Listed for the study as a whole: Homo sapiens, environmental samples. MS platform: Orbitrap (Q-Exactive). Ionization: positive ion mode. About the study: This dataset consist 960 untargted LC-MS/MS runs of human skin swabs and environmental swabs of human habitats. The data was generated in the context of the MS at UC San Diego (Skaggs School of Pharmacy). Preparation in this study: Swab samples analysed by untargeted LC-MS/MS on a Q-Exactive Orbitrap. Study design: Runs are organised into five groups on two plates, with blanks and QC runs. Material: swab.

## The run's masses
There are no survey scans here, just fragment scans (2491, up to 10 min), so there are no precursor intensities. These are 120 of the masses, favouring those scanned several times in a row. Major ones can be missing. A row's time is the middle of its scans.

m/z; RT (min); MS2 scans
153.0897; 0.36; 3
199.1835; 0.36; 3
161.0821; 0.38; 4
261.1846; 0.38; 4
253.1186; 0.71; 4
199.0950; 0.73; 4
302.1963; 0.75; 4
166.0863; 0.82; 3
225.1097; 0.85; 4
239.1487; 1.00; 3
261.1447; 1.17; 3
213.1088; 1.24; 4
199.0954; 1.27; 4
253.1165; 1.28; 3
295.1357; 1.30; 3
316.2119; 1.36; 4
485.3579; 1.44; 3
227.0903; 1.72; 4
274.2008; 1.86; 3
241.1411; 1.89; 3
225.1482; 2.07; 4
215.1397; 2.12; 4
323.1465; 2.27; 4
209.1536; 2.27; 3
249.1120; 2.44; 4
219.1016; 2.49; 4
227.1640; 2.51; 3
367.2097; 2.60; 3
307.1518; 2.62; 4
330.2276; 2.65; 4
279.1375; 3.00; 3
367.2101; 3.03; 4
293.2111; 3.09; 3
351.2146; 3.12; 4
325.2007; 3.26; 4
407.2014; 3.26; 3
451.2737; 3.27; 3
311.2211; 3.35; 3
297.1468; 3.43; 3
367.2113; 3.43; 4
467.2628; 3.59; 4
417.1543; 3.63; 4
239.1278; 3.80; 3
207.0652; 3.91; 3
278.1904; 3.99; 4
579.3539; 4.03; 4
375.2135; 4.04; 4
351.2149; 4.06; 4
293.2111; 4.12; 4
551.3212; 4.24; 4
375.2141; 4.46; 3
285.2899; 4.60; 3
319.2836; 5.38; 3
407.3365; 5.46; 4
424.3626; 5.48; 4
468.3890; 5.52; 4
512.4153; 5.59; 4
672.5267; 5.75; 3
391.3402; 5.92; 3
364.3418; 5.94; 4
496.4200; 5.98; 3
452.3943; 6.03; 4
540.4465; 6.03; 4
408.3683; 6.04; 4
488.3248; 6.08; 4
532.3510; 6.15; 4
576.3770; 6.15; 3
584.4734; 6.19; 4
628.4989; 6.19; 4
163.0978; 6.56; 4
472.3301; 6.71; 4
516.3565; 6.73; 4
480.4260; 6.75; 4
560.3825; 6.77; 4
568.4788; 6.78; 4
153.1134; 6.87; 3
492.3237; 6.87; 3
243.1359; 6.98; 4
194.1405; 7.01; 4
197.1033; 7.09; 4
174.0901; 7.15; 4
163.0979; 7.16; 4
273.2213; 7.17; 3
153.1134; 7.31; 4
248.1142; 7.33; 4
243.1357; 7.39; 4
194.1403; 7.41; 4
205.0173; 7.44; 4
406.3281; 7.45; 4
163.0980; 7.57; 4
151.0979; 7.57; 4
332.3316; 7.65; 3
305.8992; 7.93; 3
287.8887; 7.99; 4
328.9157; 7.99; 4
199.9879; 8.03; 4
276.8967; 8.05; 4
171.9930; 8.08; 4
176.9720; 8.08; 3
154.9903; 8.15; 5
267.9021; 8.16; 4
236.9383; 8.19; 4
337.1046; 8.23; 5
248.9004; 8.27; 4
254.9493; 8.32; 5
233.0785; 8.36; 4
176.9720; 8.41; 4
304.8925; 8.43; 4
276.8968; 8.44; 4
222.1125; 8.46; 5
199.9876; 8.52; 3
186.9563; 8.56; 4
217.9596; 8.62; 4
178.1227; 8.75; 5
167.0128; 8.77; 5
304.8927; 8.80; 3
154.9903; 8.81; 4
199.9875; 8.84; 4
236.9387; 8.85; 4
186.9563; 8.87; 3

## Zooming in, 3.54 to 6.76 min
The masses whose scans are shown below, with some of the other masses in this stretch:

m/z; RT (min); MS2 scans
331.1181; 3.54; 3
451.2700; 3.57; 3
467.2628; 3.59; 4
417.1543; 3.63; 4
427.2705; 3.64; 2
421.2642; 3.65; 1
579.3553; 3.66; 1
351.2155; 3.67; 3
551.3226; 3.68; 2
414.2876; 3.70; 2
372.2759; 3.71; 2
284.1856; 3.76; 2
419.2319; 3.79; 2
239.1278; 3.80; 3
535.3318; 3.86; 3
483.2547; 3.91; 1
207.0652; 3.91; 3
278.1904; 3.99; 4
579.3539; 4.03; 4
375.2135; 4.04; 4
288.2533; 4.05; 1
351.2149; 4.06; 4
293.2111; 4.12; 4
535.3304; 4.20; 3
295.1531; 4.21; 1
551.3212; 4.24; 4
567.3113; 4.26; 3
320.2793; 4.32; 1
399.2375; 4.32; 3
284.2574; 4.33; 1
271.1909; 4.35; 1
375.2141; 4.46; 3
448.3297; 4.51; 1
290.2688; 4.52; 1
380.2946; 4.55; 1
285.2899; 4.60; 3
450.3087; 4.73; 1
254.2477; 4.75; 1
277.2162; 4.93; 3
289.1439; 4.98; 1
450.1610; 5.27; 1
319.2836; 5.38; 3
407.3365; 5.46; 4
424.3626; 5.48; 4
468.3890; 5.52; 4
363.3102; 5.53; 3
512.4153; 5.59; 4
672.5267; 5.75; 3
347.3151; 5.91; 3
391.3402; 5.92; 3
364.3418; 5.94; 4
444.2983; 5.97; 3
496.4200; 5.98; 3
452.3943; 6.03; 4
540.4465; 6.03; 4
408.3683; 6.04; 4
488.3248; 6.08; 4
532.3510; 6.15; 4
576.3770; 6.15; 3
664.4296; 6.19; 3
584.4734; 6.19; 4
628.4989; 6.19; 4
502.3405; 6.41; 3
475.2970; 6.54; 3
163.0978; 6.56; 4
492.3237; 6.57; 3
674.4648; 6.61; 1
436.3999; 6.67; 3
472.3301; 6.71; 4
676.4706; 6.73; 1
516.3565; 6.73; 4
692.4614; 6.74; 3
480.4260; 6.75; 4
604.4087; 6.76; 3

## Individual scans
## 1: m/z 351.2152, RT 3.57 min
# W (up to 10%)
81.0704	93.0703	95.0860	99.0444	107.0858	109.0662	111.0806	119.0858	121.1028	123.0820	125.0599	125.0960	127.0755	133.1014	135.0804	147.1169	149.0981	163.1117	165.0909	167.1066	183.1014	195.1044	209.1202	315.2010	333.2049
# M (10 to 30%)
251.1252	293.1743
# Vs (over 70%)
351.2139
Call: Precursor loses H2O to 333.2049. Fragments with one fitting formula: 147.1169 C11H15+, 133.1014 C10H13+, 127.0755 C7H11O2+, 125.0599 C7H9O2+, 119.0858 C9H11+, 111.0806 C7H11O+, 107.0858 C8H11+, 99.0444 C5H7O2+, 95.0860 C7H11+, 93.0703 C7H9+, 81.0704 C6H9+.

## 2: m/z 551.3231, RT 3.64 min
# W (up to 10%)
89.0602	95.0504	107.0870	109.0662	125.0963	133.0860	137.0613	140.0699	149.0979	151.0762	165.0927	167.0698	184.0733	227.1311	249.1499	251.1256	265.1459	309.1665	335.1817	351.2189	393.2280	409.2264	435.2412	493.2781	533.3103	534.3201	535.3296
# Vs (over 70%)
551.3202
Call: Fragments with one fitting formula: 151.0762 C9H11O2+, 133.0860 C6H13O3+, 125.0963 C8H13O+, 89.0602 C4H9O2+.

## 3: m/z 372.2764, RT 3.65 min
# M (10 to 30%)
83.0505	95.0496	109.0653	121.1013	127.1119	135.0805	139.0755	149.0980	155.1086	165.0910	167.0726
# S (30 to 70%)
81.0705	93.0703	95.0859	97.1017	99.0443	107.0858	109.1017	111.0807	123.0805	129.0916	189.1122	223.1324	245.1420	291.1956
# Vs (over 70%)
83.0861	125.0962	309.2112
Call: Ion C20H38NO5+, likely [M+NH4]+ of C20H34O5; structure open. This scan alone may not settle the call. Confidence 0.72.
Fragment ions: m/z 291.1956 C18H27O3+ | m/z 189.1122 C9H17O4+ loss of C11H21NO | m/z 165.0910 C10H13O2+ | m/z 139.0755 C8H11O2+ | m/z 135.0805 C9H11O+ | m/z 129.0916 C7H13O2+ | m/z 127.1119 C8H15O+ | m/z 125.0962 C8H13O+ | m/z 123.0805 C8H11O+ | m/z 121.1013 C9H13+ | m/z 111.0807 C7H11O+ | m/z 109.1017 C8H13+ | m/z 109.0653 C7H9O+ | m/z 107.0858 C8H11+ | m/z 99.0443 C5H7O2+ | m/z 97.1017 C7H13+ | m/z 95.0859 C7H11+ | m/z 95.0496 C6H7O+ | m/z 93.0703 C7H9+ | m/z 83.0861 C6H11+ | m/z 81.0705 C6H9+

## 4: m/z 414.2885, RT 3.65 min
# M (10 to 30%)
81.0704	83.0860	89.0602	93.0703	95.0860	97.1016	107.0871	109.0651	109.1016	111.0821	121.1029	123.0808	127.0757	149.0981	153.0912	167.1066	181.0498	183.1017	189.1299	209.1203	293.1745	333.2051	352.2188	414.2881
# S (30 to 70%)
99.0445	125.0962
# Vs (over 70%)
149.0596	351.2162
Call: Fragments with one fitting formula: 127.0757 C7H11O2+, 125.0962 C8H13O+, 123.0808 C8H11O+, 109.1016 C8H13+, 109.0651 C7H9O+, 99.0445 C5H7O2+, 97.1016 C7H13+, 95.0860 C7H11+, 93.0703 C7H9+, 89.0602 C4H9O2+, 83.0860 C6H11+, 81.0704 C6H9+.

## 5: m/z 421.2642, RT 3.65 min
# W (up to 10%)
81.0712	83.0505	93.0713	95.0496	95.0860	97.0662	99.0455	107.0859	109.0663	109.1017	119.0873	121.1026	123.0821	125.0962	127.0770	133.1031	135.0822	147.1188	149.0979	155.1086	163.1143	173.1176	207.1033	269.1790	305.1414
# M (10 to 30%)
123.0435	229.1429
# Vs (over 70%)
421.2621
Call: Fragments with one fitting formula: 173.1176 C9H17O3+, 125.0962 C8H13O+, 109.1017 C8H13+, 107.0859 C8H11+, 95.0860 C7H11+, 95.0496 C6H7O+.

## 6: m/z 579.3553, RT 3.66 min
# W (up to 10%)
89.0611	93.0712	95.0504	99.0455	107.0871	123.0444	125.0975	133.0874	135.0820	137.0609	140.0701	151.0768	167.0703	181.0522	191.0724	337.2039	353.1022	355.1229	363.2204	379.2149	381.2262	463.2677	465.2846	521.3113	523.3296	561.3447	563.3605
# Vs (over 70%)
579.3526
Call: Tentative composition C32H51O9+. This scan alone may not settle the call.

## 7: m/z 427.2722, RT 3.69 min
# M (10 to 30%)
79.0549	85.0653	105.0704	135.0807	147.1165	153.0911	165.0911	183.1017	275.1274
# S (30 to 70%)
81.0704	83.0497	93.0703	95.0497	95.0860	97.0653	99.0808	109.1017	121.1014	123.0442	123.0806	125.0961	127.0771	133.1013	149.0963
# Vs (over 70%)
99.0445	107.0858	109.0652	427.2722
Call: Fragments with one fitting formula: 149.0963 C10H13O+, 147.1165 C11H15+, 135.0807 C9H11O+, 133.1013 C10H13+, 125.0961 C8H13O+, 123.0806 C8H11O+, 123.0442 C7H7O2+, 121.1014 C9H13+, 109.1017 C8H13+, 109.0652 C7H9O+, 107.0858 C8H11+, 105.0704 C8H9+, 99.0808 C6H11O+, 99.0445 C5H7O2+, 97.0653 C6H9O+, 95.0860 C7H11+, 95.0497 C6H7O+, 93.0703 C7H9+, 85.0653 C5H9O+, 83.0497 C5H7O+, 81.0704 C6H9+, 79.0549 C6H7+.

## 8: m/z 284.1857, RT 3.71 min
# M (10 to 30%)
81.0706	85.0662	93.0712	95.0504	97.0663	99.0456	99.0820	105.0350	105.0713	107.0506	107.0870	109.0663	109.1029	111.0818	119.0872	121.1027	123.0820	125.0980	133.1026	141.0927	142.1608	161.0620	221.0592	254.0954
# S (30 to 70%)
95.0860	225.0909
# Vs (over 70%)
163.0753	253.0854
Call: Composition C15H26NO4+; not identified further. This scan alone may not settle the call. Some main peaks are unassigned, so the spectrum may be mixed.

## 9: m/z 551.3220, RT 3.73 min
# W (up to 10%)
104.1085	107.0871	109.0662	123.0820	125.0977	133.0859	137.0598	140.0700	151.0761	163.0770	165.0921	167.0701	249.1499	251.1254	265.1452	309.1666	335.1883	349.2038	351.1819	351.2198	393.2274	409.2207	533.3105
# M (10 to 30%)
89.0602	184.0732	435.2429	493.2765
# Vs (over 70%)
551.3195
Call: Precursor loses H2O to 533.3105. Fragments with one fitting formula: 151.0761 C9H11O2+, 133.0859 C6H13O3+, 89.0602 C4H9O2+.

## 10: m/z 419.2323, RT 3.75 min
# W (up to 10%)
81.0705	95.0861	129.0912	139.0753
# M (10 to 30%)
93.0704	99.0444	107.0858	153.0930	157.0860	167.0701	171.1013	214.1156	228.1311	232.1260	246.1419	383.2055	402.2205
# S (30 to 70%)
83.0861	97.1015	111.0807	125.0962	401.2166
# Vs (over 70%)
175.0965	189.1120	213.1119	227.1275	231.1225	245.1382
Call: Fragments with one fitting formula: 129.0912 C7H13O2+, 125.0962 C8H13O+, 111.0807 C7H11O+, 107.0858 C8H11+, 99.0444 C5H7O2+, 97.1015 C7H13+, 95.0861 C7H11+, 93.0704 C7H9+, 83.0861 C6H11+, 81.0705 C6H9+.

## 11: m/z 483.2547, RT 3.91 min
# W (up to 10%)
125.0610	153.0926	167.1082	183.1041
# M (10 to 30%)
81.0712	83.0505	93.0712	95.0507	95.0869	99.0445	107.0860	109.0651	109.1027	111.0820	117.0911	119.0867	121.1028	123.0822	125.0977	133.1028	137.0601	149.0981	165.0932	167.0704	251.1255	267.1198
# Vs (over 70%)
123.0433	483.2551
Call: Formula C22H35FN6O3S ([M+H]+), rings plus double bonds: 8. No structure assigned.
Fragment ions: m/z 483.2551 C22H36FN6O3S+ (precursor) | m/z 267.1198 C10H15N6O3+ | m/z 183.1041 C8H12FN4+ | m/z 133.1028 C7H14FO+ | m/z 125.0610 C4H10FO3+ | m/z 123.0822 C5H12FO2+ | m/z 123.0433 C7H7O2+ | m/z 121.1028 C6H14FO+ | m/z 119.0867 C6H12FO+ | m/z 117.0911 C6H13O2+ | m/z 99.0445 C5H7O2+ | m/z 95.0507 C3H8FO2+ | m/z 93.0712 C4H10FO+

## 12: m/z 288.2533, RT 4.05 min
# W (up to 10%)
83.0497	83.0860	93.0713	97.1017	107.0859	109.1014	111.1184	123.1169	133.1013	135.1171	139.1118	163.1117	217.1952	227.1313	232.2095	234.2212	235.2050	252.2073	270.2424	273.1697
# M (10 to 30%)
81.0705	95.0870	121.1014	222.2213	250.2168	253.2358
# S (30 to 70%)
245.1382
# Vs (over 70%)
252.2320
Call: Ion C16H34NO3+, likely [M+H]+ of C16H33NO3; structure open. Confidence 0.90.
Fragment ions: m/z 270.2424 C16H32NO2+ loss of H2O | m/z 252.2320 C16H30NO+ loss of 2 H2O | m/z 235.2050 C16H27O+ loss of 2 H2O + NH3 | m/z 234.2212 C16H28N+ loss of 3 H2O | m/z 222.2213 C15H28N+ | m/z 217.1952 C16H25+ | m/z 139.1118 C9H15O+ | m/z 135.1171 C10H15+ | m/z 133.1013 C10H13+ | m/z 123.1169 C9H15+ | m/z 121.1014 C9H13+ | m/z 109.1014 C8H13+ | m/z 107.0859 C8H11+ | m/z 97.1017 C7H13+ loss of C9H21NO3 | m/z 83.0860 C6H11+ | m/z 83.0497 C5H7O+ | m/z 81.0705 C6H9+

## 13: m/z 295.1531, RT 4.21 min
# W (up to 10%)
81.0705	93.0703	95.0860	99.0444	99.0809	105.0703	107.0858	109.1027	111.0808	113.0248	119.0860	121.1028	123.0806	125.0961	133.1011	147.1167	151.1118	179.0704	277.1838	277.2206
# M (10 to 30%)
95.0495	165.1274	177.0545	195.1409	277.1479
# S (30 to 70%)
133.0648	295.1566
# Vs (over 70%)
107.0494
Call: Composition C14H24NaO5+; not identified further. This ion alone may not settle the call. Confidence 0.90.
Fragment ions: m/z 165.1274 C11H17O+ loss of C3H7NaO4 | m/z 151.1118 C10H15O+ loss of C4H9NaO4 | m/z 147.1167 C11H15+ | m/z 133.1011 C10H13+ | m/z 133.0648 C9H9O+ | m/z 125.0961 C8H13O+ loss of C6H11NaO4 | m/z 123.0806 C8H11O+ loss of C6H13NaO4 | m/z 119.0860 C9H11+ | m/z 111.0808 C7H11O+ loss of C7H13NaO4 | m/z 107.0858 C8H11+ loss of C6H13NaO5 | m/z 107.0494 C7H7O+ | m/z 105.0703 C8H9+ | m/z 99.0809 C6H11O+ loss of C8H13NaO4 | m/z 99.0444 C5H7O2+ loss of C9H17NaO3 | m/z 95.0860 C7H11+ | m/z 95.0495 C6H7O+ | m/z 93.0703 C7H9+ | m/z 81.0705 C6H9+

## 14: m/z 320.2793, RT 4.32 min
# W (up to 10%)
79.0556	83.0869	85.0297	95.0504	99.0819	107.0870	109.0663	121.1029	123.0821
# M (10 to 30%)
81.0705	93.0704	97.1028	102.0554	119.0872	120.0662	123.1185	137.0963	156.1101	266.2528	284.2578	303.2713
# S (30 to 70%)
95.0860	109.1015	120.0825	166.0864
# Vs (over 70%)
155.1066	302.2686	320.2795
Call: Composition C17H38NO4+; not identified further. Confidence 0.90.
Fragment ions: m/z 320.2795 C17H38NO4+ (precursor) | m/z 302.2686 C17H36NO3+ loss of H2O | m/z 284.2578 C17H34NO2+ loss of 2 H2O | m/z 155.1066 C9H15O2+ | m/z 137.0963 C9H13O+ | m/z 109.1015 C8H13+ | m/z 95.0860 C7H11+ | m/z 93.0704 C7H9+ | m/z 81.0705 C6H9+

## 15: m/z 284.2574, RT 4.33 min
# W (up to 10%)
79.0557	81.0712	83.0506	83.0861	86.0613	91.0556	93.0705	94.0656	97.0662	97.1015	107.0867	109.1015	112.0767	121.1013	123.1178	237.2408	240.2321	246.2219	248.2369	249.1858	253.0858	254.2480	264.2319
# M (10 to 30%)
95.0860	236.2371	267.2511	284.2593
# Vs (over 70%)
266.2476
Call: Composition C17H34NO2+; not identified further. Confidence 0.95.
Fragment ions: m/z 284.2593 C17H34NO2+ (precursor) | m/z 266.2476 C17H32NO+ loss of H2O | m/z 248.2369 C17H30N+ loss of 2 H2O | m/z 240.2321 C15H30NO+ loss of C2H4O | m/z 236.2371 C16H30N+ loss of CH4O2 | m/z 109.1015 C8H13+ loss of C9H21NO2 | m/z 95.0860 C7H11+ loss of C10H23NO2 | m/z 94.0656 C6H8N+ | m/z 83.0861 C6H11+

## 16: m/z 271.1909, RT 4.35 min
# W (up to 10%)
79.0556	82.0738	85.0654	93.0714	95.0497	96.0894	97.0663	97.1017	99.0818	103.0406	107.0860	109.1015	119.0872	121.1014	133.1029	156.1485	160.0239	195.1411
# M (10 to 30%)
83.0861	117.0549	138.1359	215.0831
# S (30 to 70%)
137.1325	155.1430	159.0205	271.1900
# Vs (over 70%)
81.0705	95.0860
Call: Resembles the [M+H]+ spectrum of FA 12:1;O (m/z 215.1642); the precursor differs by +C3H4O. That gives C15H26O4 ([M+H]+). The formula is firmer than the structure.
Fragment ions: m/z 271.1900 C15H27O4+ (precursor) | m/z 155.1430 C10H19O+ loss of C5H8O3 | m/z 137.1325 C10H17+ loss of C5H10O4 | m/z 121.1014 C9H13+ loss of C6H14O4 | m/z 109.1015 C8H13+ loss of C7H14O4 | m/z 107.0860 C8H11+ loss of C7H16O4 | m/z 97.1017 C7H13+ loss of C8H14O4 | m/z 95.0860 C7H11+ loss of C8H16O4 | m/z 85.0654 C5H9O+ loss of C10H18O3 | m/z 83.0861 C6H11+ loss of C9H16O4 | m/z 81.0705 C6H9+ loss of C9H18O4

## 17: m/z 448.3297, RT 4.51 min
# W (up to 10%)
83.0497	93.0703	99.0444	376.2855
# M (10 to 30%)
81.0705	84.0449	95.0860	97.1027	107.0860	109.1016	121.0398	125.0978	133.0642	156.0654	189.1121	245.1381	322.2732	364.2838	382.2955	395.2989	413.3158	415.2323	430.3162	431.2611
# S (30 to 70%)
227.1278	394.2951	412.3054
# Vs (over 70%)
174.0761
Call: Fragments with one fitting formula: 109.1016 C8H13+, 107.0860 C8H11+, 99.0444 C5H7O2+, 95.0860 C7H11+, 93.0703 C7H9+, 84.0449 C4H6NO+, 83.0497 C5H7O+, 81.0705 C6H9+.

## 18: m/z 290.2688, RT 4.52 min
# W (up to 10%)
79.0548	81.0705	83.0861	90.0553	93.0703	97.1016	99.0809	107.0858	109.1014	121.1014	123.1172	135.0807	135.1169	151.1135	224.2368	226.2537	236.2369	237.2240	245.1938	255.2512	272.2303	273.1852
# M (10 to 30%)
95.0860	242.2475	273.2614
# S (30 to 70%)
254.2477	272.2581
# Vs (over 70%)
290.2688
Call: Tentative composition C16H36NO3+. Confidence 0.59.
Fragment ions: m/z 290.2688 C16H36NO3+ (precursor) | m/z 272.2581 C16H34NO2+ loss of H2O | m/z 254.2477 C16H32NO+ loss of 2 H2O | m/z 242.2475 C15H32NO+ loss of CH4O2 | m/z 236.2369 C16H30N+ loss of 3 H2O | m/z 226.2537 C15H32N+ loss of CH2O2 + H2O | m/z 224.2368 C15H30N+ | m/z 135.1169 C10H15+ | m/z 123.1172 C9H15+ | m/z 121.1014 C9H13+ | m/z 109.1014 C8H13+ | m/z 107.0858 C8H11+ | m/z 99.0809 C6H11O+ | m/z 97.1016 C7H13+ | m/z 95.0860 C7H11+ | m/z 93.0703 C7H9+ | m/z 90.0553 C3H8NO2+ | m/z 83.0861 C6H11+ | m/z 81.0705 C6H9+ | m/z 79.0548 C6H7+

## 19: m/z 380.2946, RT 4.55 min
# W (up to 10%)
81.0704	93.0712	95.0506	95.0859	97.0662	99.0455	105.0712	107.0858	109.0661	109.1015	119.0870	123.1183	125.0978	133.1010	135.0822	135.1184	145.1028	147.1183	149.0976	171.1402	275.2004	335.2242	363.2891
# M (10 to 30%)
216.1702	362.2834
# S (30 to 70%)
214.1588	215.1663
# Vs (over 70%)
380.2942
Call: Tentative composition C26H38NO+. Confidence 0.59.
Fragment ions: m/z 380.2942 C26H38NO+ (precursor) | m/z 362.2834 C26H36N+ loss of H2O | m/z 215.1663 C15H21N+• | m/z 214.1588 C15H20N+ loss of C11H18O | m/z 133.1010 C10H13+ | m/z 109.1015 C8H13+ | m/z 107.0858 C8H11+ | m/z 95.0859 C7H11+ | m/z 81.0704 C6H9+

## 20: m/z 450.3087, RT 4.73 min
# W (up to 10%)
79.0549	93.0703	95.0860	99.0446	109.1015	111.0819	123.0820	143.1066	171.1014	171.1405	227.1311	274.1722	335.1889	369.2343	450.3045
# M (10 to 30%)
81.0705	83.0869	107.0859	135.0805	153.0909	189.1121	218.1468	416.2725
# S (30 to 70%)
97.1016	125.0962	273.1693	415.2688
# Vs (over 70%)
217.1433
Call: Composition C22H44NO8+; not identified further. Confidence 0.98.
Fragment ions: m/z 450.3045 C22H44NO8+ (precursor) | m/z 415.2688 C22H39O7+ loss of H2O + NH3 | m/z 273.1693 C14H25O5+ loss of C8H19NO3 | m/z 217.1433 C11H21O4+ | m/z 189.1121 C9H17O4+ | m/z 171.1014 C9H15O3+ | m/z 153.0909 C9H13O2+ | m/z 143.1066 C8H15O2+ | m/z 135.0805 C9H11O+ | m/z 125.0962 C8H13O+ | m/z 109.1015 C8H13+ | m/z 107.0859 C8H11+ | m/z 99.0446 C5H7O2+ | m/z 97.1016 C7H13+ | m/z 95.0860 C7H11+ | m/z 93.0703 C7H9+ | m/z 81.0705 C6H9+ | m/z 79.0549 C6H7+

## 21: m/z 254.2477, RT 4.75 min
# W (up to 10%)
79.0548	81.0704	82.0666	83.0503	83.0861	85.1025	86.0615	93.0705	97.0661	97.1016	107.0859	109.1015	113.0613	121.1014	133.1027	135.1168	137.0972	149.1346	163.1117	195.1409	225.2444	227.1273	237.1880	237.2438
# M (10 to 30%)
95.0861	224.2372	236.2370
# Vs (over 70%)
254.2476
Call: Composition C16H32NO+; not identified further. Confidence 0.99.
Fragment ions: m/z 254.2476 C16H32NO+ (precursor) | m/z 236.2370 C16H30N+ loss of H2O | m/z 224.2372 C15H30N+ loss of CH2O | m/z 137.0972 C9H13O+ | m/z 135.1168 C10H15+ | m/z 121.1014 C9H13+ | m/z 109.1015 C8H13+ loss of C8H19NO | m/z 107.0859 C8H11+ | m/z 97.1016 C7H13+ loss of C9H19NO | m/z 95.0861 C7H11+ loss of C9H21NO | m/z 93.0705 C7H9+ | m/z 83.0861 C6H11+ loss of C10H21NO | m/z 81.0704 C6H9+ loss of C10H23NO | m/z 79.0548 C6H7+

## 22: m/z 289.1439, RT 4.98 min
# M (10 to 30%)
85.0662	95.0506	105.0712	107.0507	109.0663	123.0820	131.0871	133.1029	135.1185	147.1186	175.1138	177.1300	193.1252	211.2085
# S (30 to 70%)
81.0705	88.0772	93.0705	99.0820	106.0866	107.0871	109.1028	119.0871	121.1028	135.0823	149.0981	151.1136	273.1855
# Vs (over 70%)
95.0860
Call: Tentative composition C17H21O4+. Some main peaks are unassigned, so the spectrum may be mixed.

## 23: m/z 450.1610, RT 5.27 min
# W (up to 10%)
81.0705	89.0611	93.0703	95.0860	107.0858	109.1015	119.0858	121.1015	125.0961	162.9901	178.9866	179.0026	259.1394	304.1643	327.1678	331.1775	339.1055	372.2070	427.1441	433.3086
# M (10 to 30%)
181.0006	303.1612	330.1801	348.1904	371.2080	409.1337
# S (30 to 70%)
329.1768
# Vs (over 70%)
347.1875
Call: Tentative composition C18H28NO12+. This spectrum alone may not be enough to confirm it. Some main peaks are unassigned, so the spectrum may be mixed.

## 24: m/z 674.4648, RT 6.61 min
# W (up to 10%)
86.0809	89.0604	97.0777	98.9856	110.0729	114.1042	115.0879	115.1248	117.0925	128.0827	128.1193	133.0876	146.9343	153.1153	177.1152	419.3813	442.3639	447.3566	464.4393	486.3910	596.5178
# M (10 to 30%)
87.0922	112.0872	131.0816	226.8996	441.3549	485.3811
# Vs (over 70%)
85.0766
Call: Fragments with one fitting formula: 131.0816 C5H11N2O2+, 89.0604 C4H9O2+, 87.0922 C4H11N2+, 85.0766 C4H9N2+.

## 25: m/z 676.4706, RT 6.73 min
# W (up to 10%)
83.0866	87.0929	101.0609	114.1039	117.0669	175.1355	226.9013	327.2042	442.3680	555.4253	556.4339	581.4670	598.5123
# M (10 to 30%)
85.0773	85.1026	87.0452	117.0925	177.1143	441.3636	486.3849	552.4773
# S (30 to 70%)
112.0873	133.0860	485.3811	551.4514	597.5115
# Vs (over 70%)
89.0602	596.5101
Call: Fragments with one fitting formula: 133.0860 C6H13O3+, 89.0602 C4H9O2+.

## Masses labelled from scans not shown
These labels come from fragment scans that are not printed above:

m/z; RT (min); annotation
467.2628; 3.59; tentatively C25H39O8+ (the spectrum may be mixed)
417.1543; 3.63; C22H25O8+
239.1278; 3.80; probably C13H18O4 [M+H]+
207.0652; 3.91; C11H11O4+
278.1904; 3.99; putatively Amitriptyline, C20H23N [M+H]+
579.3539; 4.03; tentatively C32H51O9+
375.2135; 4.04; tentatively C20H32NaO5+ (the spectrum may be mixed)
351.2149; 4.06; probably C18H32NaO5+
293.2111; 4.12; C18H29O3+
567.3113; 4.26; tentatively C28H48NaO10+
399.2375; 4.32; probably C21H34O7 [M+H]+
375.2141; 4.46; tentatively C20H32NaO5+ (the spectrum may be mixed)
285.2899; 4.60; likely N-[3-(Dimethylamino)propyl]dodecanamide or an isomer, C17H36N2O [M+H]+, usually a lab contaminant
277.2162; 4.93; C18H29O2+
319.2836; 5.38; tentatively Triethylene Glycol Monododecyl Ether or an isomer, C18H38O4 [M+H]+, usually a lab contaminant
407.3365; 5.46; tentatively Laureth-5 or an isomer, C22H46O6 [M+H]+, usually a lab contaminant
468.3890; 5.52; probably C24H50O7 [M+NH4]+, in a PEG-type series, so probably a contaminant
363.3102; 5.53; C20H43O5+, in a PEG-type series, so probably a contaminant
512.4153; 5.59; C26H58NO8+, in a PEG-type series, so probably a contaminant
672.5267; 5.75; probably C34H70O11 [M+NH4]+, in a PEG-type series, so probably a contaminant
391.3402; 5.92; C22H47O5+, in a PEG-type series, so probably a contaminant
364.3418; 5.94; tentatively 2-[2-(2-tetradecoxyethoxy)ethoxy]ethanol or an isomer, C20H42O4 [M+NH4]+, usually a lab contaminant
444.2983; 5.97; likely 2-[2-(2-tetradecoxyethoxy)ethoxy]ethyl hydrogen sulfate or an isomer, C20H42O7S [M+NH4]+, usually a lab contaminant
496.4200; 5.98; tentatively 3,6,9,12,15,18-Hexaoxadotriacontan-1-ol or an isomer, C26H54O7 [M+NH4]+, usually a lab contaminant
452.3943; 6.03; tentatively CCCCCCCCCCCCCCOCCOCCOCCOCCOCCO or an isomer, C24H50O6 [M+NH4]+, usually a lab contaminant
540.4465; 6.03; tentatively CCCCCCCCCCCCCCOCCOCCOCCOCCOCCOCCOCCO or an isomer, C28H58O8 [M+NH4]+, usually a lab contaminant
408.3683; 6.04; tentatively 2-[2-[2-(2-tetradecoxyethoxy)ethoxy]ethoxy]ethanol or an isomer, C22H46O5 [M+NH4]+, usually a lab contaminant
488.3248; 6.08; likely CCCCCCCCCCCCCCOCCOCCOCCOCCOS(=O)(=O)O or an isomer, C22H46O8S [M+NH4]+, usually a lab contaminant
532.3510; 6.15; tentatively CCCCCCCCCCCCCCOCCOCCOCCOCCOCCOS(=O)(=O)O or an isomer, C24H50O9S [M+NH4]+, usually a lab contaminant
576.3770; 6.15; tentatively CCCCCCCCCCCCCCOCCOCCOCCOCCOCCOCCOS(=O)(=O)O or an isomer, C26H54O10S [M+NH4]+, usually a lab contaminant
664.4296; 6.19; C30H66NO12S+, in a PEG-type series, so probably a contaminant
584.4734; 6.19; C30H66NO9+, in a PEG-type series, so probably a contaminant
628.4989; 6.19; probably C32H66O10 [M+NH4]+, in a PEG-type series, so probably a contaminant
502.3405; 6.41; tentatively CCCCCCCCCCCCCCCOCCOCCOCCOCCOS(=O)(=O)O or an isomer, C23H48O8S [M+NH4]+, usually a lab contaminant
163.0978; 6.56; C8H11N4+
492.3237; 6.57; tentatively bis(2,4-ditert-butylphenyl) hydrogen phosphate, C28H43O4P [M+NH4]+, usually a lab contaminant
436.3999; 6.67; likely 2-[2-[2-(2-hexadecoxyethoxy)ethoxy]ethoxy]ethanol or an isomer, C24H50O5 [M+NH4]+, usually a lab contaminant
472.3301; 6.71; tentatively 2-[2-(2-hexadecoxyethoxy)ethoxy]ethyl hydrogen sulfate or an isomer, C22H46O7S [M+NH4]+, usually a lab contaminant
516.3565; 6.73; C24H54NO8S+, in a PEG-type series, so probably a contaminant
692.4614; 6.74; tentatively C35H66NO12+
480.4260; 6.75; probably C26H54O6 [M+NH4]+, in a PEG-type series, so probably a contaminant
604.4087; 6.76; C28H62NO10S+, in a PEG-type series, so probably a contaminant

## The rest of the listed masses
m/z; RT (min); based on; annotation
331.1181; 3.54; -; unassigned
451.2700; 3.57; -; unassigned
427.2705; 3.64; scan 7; unassigned
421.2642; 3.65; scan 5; unassigned
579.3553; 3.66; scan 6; tentatively C32H51O9+
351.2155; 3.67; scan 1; unassigned
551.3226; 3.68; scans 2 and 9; unassigned
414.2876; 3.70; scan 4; unassigned
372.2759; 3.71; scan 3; probably C20H34O5 [M+NH4]+
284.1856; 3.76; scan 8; probably C15H26NO4+ (the spectrum may be mixed)
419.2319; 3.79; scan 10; unassigned
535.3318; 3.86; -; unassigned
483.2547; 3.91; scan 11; probably C22H35FN6O3S [M+H]+
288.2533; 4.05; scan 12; probably C16H33NO3 [M+H]+
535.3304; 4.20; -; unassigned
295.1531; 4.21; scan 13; probably C14H24NaO5+
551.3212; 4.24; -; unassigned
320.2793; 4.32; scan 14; C17H38NO4+
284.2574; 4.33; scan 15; C17H34NO2+
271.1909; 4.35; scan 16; probably C15H26O4 [M+H]+
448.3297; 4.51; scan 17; unassigned
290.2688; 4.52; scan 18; tentatively C16H36NO3+
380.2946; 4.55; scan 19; tentatively C26H38NO+
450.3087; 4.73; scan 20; C22H44NO8+
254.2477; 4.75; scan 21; C16H32NO+
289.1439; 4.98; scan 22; tentatively C17H21O4+ (the spectrum may be mixed)
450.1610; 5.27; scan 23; tentatively C18H28NO12+ (the spectrum may be mixed)
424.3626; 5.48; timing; probably [M+NH4]+ of the molecule that gives 407.3365 (tentatively Laureth-5 or an isomer), usually a lab contaminant
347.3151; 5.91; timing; probably [M+H]+ of the molecule that gives 364.3418 (tentatively 2-[2-(2-tetradecoxyethoxy)ethoxy]ethanol or an isomer), usually a lab contaminant
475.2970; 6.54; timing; probably [M+H]+ of the molecule that gives 492.3237 (C28H43O4P), usually a lab contaminant
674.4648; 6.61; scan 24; unassigned
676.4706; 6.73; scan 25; unassigned

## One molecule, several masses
- At 5.46 min, 2 masses probably come from one molecule, tentatively Laureth-5 or an isomer (C22H46O6), usually a lab contaminant: 407.3365 [M+H]+ and 424.3626 [M+NH4]+.
- At 5.94 min, 2 masses probably come from one molecule, tentatively 2-[2-(2-tetradecoxyethoxy)ethoxy]ethanol or an isomer (C20H42O4), usually a lab contaminant: 364.3418 [M+NH4]+ and 347.3151 [M+H]+.
- At 6.57 min, 2 masses probably come from one molecule, tentatively bis(2,4-ditert-butylphenyl) hydrogen phosphate (C28H43O4P), usually a lab contaminant: 492.3237 [M+NH4]+ and 475.2970 [M+H]+.